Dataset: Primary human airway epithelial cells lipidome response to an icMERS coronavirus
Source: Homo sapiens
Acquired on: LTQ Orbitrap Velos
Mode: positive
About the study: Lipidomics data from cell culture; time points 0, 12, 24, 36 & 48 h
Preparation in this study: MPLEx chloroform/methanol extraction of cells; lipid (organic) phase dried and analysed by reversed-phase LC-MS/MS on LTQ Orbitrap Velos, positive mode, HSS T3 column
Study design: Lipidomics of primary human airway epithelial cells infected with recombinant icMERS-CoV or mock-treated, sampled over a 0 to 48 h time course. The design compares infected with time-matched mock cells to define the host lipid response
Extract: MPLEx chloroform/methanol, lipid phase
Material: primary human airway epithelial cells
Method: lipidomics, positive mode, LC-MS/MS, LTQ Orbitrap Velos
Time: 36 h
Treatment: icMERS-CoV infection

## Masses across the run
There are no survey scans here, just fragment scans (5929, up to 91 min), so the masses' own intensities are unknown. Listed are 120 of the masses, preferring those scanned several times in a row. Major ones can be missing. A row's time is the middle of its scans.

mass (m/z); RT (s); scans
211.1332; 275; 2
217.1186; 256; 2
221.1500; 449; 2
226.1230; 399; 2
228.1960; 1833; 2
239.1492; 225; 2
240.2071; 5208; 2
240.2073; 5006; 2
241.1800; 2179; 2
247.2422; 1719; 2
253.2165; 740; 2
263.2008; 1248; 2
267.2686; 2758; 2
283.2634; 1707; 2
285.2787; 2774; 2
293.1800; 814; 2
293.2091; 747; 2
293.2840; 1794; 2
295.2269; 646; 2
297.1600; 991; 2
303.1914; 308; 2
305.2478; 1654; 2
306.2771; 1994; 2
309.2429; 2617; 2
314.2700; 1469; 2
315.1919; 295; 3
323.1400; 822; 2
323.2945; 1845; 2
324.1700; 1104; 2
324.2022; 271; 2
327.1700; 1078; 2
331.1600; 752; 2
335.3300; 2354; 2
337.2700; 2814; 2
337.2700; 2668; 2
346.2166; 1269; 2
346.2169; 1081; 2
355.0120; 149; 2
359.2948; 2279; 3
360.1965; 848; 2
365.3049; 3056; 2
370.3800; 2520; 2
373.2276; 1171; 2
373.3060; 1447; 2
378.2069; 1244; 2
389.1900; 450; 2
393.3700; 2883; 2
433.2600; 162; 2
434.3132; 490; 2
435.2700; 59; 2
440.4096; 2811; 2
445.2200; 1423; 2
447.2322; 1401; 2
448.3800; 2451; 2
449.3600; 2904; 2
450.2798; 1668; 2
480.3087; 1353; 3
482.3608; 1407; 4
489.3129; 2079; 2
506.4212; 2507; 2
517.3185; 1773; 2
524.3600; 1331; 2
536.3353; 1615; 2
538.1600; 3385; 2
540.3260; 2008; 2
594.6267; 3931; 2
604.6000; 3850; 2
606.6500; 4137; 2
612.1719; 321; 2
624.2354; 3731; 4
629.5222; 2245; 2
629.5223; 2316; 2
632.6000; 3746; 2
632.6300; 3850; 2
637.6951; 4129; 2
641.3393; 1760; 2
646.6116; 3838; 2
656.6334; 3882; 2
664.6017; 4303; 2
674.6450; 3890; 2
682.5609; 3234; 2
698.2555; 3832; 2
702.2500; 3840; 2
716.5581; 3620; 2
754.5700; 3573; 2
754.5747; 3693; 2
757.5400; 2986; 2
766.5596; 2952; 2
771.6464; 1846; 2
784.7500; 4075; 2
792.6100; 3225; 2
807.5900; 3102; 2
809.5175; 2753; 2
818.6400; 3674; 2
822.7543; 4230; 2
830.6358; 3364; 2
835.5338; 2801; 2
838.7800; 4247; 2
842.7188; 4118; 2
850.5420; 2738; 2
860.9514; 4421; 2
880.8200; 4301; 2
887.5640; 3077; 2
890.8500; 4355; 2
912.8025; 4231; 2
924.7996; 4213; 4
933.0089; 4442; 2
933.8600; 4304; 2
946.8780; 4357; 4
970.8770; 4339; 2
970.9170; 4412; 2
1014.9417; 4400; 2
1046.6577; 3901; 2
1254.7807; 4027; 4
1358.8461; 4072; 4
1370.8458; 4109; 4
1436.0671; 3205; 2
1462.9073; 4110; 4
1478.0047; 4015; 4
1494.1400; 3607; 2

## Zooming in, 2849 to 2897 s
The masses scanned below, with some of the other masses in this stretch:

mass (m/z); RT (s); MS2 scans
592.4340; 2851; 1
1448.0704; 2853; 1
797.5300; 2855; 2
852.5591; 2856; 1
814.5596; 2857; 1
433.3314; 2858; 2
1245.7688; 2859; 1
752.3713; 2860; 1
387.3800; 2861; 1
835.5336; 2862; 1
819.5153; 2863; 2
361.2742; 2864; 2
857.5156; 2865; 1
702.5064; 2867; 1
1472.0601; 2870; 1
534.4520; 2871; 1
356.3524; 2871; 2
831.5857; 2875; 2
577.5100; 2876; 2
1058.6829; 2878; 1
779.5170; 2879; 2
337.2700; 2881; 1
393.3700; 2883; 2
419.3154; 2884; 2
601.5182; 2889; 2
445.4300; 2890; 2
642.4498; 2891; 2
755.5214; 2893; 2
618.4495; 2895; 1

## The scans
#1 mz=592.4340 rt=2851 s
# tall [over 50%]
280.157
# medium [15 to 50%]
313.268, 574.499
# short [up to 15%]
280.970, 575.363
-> Best ion formula, uncertain: C31H63NO7P+. A better scan would help confirm this.

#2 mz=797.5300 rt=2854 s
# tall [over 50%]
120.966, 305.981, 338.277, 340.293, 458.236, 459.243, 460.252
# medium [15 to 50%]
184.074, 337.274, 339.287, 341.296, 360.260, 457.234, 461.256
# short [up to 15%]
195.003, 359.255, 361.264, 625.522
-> Best ion formula, uncertain: C44H78O10P+. This ion alone may not settle the call. Some main peaks are unassigned, so the spectrum may be mixed.

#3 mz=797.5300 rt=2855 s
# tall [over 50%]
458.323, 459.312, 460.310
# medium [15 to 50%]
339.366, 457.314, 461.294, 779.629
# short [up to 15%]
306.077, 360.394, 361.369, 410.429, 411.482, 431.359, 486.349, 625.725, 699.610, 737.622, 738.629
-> Best ion formula, uncertain: C44H78O10P+.
Peaks: 457.314 C25H45O7+ | 459.312 C28H43O5+ | 460.310 C28H45O3P+•

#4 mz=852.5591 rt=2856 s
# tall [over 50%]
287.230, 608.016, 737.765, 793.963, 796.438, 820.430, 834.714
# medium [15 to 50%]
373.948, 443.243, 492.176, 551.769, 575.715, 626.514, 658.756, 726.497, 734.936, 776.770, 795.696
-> Best ion formula, uncertain: C43H83NO13P+. Some main peaks are unassigned, so the spectrum may be mixed.

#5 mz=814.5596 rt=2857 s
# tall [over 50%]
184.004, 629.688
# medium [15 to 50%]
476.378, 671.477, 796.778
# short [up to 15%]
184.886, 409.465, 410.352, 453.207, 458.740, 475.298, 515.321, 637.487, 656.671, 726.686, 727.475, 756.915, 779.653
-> Best ion formula, uncertain: C44H81NO10P+.

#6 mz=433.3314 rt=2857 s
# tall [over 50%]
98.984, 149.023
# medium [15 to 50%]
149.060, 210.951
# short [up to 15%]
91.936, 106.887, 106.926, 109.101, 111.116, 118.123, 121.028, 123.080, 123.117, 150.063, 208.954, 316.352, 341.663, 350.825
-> Best ion formula, uncertain: C27H45O4+.

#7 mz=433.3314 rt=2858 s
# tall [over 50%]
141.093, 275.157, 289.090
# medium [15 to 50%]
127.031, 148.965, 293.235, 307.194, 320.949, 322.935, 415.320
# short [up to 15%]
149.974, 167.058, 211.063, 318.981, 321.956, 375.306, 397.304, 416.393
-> Best ion formula, uncertain: C27H45O4+. Some main peaks are unassigned, so the spectrum may be mixed.

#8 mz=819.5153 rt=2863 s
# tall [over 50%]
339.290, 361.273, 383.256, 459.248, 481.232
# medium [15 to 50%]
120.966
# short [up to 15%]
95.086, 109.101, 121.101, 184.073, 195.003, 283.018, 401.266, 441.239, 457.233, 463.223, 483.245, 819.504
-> C44H77NaO10P+; most likely C44H77O10P as [M+Na]+. No structure assigned. (p = 0.73).
Peaks: 195.003 C3H9NaO6P+ | 339.290 C21H39O3+ | 459.248 C21H41NaO7P+

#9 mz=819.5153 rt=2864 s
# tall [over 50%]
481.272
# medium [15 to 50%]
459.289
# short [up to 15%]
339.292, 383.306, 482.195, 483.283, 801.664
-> Best ion formula, uncertain: C44H77NaO10P+. A better scan would help confirm this. (p = 0.71).
Peaks: 459.289 C24H44O6P+

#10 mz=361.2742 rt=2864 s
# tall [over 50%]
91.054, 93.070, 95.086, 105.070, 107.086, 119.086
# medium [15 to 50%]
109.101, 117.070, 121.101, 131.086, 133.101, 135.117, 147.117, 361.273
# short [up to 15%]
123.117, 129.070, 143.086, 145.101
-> Composition C23H37O3+; not identified further. (p = 1.00).
Peaks: 91.054 C7H7+ | 93.070 C7H9+ | 95.086 C7H11+ | 105.070 C8H9+ | 107.086 C8H11+ | 109.101 C8H13+ | 117.070 C9H9+ | 119.086 C9H11+ | 121.101 C9H13+ | 123.117 C9H15+ | 129.070 C10H9+ | 131.086 C10H11+ | 133.101 C10H13+ | 135.117 C10H15+ | 143.086 C11H11+ | 145.101 C11H13+ | 147.117 C11H15+ | 361.273 C23H37O3+ precursor

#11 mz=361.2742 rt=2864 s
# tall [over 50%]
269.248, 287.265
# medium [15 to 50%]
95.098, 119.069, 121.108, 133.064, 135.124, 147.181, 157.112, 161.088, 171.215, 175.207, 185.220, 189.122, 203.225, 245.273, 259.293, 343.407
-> Best ion formula, uncertain: C23H37O3+. Some main peaks are unassigned, so the spectrum may be mixed.

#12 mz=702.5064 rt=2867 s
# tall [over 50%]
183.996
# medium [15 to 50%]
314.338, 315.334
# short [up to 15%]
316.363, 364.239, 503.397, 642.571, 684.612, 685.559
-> Best ion formula, uncertain: C38H73NO8P+. (p = 0.54)

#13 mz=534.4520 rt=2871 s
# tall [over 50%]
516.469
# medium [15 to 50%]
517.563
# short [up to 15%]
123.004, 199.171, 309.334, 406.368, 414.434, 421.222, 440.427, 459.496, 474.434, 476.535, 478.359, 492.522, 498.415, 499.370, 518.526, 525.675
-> Best ion formula, uncertain: C33H60NO4+. A better scan would help confirm this.

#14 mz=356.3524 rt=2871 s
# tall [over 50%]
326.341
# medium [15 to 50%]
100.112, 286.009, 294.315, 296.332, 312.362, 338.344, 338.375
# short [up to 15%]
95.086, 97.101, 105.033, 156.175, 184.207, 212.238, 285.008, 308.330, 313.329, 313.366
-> C22H46NO2+; most likely C22H45NO2 as [M+H]+. No structure assigned. (p = 0.89).
Possible structures for C22H45NO2 [M+H]+ (probability): n-oleyldiethanolamine, CCCCCCCCC=CCCCCCCCCN(CCO)CCO, p=0.12 | not listed, p=0.88
Peaks: 95.086 C7H11+ | 97.101 C7H13+ | 100.112 C6H14N+ | 156.175 C10H22N+ | 184.207 C12H26N+ | 212.238 C14H30N+ | 294.315 C20H40N+ | 296.332 C20H42N+ | 308.330 C21H42N+ | 312.362 C21H46N+ | 326.341 C21H44NO+ | 338.344 C22H44NO+

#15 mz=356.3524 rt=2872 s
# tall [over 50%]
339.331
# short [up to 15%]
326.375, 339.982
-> Composition C22H46NO2+; not identified further.

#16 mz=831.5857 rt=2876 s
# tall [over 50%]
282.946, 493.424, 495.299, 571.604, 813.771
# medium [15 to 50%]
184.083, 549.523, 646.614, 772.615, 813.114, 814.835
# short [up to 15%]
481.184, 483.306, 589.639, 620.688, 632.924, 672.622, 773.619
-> Best ion formula, uncertain: C44H84N2O10P+. This ion alone may not settle the call.

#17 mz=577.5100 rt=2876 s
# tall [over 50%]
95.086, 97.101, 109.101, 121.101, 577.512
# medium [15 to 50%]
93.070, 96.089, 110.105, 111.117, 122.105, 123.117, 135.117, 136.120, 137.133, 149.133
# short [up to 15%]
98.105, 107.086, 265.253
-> Low-mass fragments fit 149.133 C11H17+, 137.133 C10H17+, 135.117 C10H15+, 123.117 C9H15+, 121.101 C9H13+, 111.117 C8H15+, 109.101 C8H13+, 107.086 C8H11+, 97.101 C7H13+, 95.086 C7H11+, 93.070 C7H9+. Formula candidates: C37H70O2P+ 0.52; C39H65N2O+ 0.47. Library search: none.

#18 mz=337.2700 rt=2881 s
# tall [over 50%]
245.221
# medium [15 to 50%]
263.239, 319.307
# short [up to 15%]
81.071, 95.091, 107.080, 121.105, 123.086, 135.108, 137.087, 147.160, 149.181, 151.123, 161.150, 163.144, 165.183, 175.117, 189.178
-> Low-mass fragments fit 163.144 C7H19N2O2+, 147.160 C6H19N4+, 81.071 C6H9+. No formula scored well. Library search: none.

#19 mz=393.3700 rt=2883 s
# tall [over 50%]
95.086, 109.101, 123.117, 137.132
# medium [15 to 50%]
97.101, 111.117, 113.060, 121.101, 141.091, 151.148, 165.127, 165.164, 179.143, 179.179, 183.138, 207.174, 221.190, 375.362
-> Best ion formula, uncertain: C26H49O2+. (p = 0.82).
Peaks: 95.086 C7H11+ | 97.101 C7H13+ | 109.101 C8H13+ | 111.117 C8H15+ | 113.060 C6H9O2+ | 121.101 C9H13+ | 123.117 C9H15+ | 137.132 C10H17+ | 141.091 C8H13O2+ | 151.148 C11H19+ | 165.127 C11H17O+ | 165.164 C12H21+ | 179.143 C12H19O+ | 179.179 C13H23+ | 183.138 C11H19O2+ | 207.174 C14H23O+ | 221.190 C15H25O+ | 375.362 C26H47O+

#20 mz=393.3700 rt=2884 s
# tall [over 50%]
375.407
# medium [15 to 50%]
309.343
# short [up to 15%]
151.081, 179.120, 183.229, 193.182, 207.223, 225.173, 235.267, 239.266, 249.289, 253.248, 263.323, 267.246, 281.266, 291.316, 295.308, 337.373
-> Best ion formula, uncertain: C26H49O2+. A better scan would help confirm this. Some main peaks are unassigned, so the spectrum may be mixed.

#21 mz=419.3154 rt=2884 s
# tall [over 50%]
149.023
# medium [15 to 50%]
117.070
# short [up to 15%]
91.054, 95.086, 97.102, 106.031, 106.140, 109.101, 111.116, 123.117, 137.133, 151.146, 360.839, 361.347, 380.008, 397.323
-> C26H43O4+; most likely C26H42O4 as [M+H]+. No structure assigned. (p = 0.84). Likely class: Benzene and substituted derivatives.
Peaks: 91.054 C7H7+ | 95.086 C7H11+ | 97.102 C7H13+ | 109.101 C8H13+ | 117.070 C9H9+ | 123.117 C9H15+ | 149.023 C8H5O3+

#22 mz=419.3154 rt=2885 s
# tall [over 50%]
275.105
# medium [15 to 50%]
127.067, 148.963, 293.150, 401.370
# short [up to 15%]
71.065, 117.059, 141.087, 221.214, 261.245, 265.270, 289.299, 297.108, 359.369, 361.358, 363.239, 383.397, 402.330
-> Composition C26H43O4+; not identified further. A better scan would help confirm this. Some main peaks are unassigned, so the spectrum may be mixed.

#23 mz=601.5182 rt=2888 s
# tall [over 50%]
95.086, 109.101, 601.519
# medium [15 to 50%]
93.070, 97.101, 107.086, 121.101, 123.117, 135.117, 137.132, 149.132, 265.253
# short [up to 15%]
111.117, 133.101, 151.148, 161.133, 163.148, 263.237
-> C39H69O4+; most likely C39H70O5 as [M+H-H2O]+. No structure assigned. (p = 0.84).
Peaks: 93.070 C7H9+ | 95.086 C7H11+ | 97.101 C7H13+ | 107.086 C8H11+ | 109.101 C8H13+ | 111.117 C8H15+ | 121.101 C9H13+ | 123.117 C9H15+ | 133.101 C10H13+ | 135.117 C10H15+ | 137.132 C10H17+ | 149.132 C11H17+ | 151.148 C11H19+ | 161.133 C12H17+ | 163.148 C12H19+ | 263.237 C18H31O+ | 265.253 C18H33O+ | 601.519 C39H69O4+ precursor

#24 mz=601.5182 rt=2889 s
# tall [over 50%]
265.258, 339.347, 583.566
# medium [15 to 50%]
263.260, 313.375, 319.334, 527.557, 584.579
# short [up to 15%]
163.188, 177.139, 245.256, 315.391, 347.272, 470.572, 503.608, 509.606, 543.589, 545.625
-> Best ion formula, uncertain: C39H69O4+.

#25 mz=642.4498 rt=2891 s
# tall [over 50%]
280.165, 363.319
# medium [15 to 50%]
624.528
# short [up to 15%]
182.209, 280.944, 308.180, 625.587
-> Composition C35H65NO7P+; not identified further. A better scan would help confirm this.

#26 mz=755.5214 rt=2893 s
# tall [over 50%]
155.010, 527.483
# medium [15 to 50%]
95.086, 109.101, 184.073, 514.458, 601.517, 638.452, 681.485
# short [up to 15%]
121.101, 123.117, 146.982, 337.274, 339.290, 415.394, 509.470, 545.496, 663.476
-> Low-mass fragments fit 123.117 C9H15+, 121.101 C9H13+, 109.101 C8H13+, 95.086 C7H11+. No formula scored well. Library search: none.

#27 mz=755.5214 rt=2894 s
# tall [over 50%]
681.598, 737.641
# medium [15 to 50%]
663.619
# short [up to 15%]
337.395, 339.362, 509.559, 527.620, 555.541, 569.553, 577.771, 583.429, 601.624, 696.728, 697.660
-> Best ion formula, uncertain: C42H76O9P+. A better scan would help confirm this. Some main peaks are unassigned, so the spectrum may be mixed.

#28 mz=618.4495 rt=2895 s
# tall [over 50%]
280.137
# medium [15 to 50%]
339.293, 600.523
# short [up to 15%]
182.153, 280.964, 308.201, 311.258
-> Tentatively the lipid PE O-28:2 (C33H64NO7P, [M+H]+). A better scan would help confirm this. (p = 0.68).
Peaks: 308.201 C21H26NO+ | 339.293 C24H37N+•

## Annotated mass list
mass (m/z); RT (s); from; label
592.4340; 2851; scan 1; tentatively C31H63NO7P+
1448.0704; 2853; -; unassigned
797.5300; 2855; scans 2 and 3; tentatively C44H78O10P+ (the spectrum may be mixed)
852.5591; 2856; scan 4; tentatively C43H83NO13P+ (the spectrum may be mixed)
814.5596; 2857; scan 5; tentatively C44H81NO10P+
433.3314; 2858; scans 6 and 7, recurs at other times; tentatively C27H45O4+ (perhaps background, or a peak's tail)
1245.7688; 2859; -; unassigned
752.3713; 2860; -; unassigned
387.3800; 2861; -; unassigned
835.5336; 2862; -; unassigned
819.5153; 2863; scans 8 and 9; probably C44H77O10P [M+Na]+
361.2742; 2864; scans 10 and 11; C23H37O3+
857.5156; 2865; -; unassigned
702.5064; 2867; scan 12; tentatively C38H73NO8P+
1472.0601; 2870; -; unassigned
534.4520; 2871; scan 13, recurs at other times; tentatively C33H60NO4+ (perhaps background, or a peak's tail)
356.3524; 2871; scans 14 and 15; probably C22H45NO2 [M+H]+
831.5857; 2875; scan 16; tentatively C44H84N2O10P+
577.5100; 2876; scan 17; unassigned
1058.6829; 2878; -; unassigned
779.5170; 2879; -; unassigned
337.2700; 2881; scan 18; unassigned
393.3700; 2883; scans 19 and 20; tentatively C26H49O2+
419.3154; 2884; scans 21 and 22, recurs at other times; probably C26H42O4 [M+H]+ (perhaps background, or a peak's tail)
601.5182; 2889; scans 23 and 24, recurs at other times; probably C39H70O5 [M+H-H2O]+ (perhaps background, or a peak's tail)
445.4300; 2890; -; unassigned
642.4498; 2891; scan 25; probably C35H65NO7P+
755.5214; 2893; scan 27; tentatively C42H76O9P+ (the spectrum may be mixed)
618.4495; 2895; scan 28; tentatively PE O-28:2, C33H64NO7P [M+H]+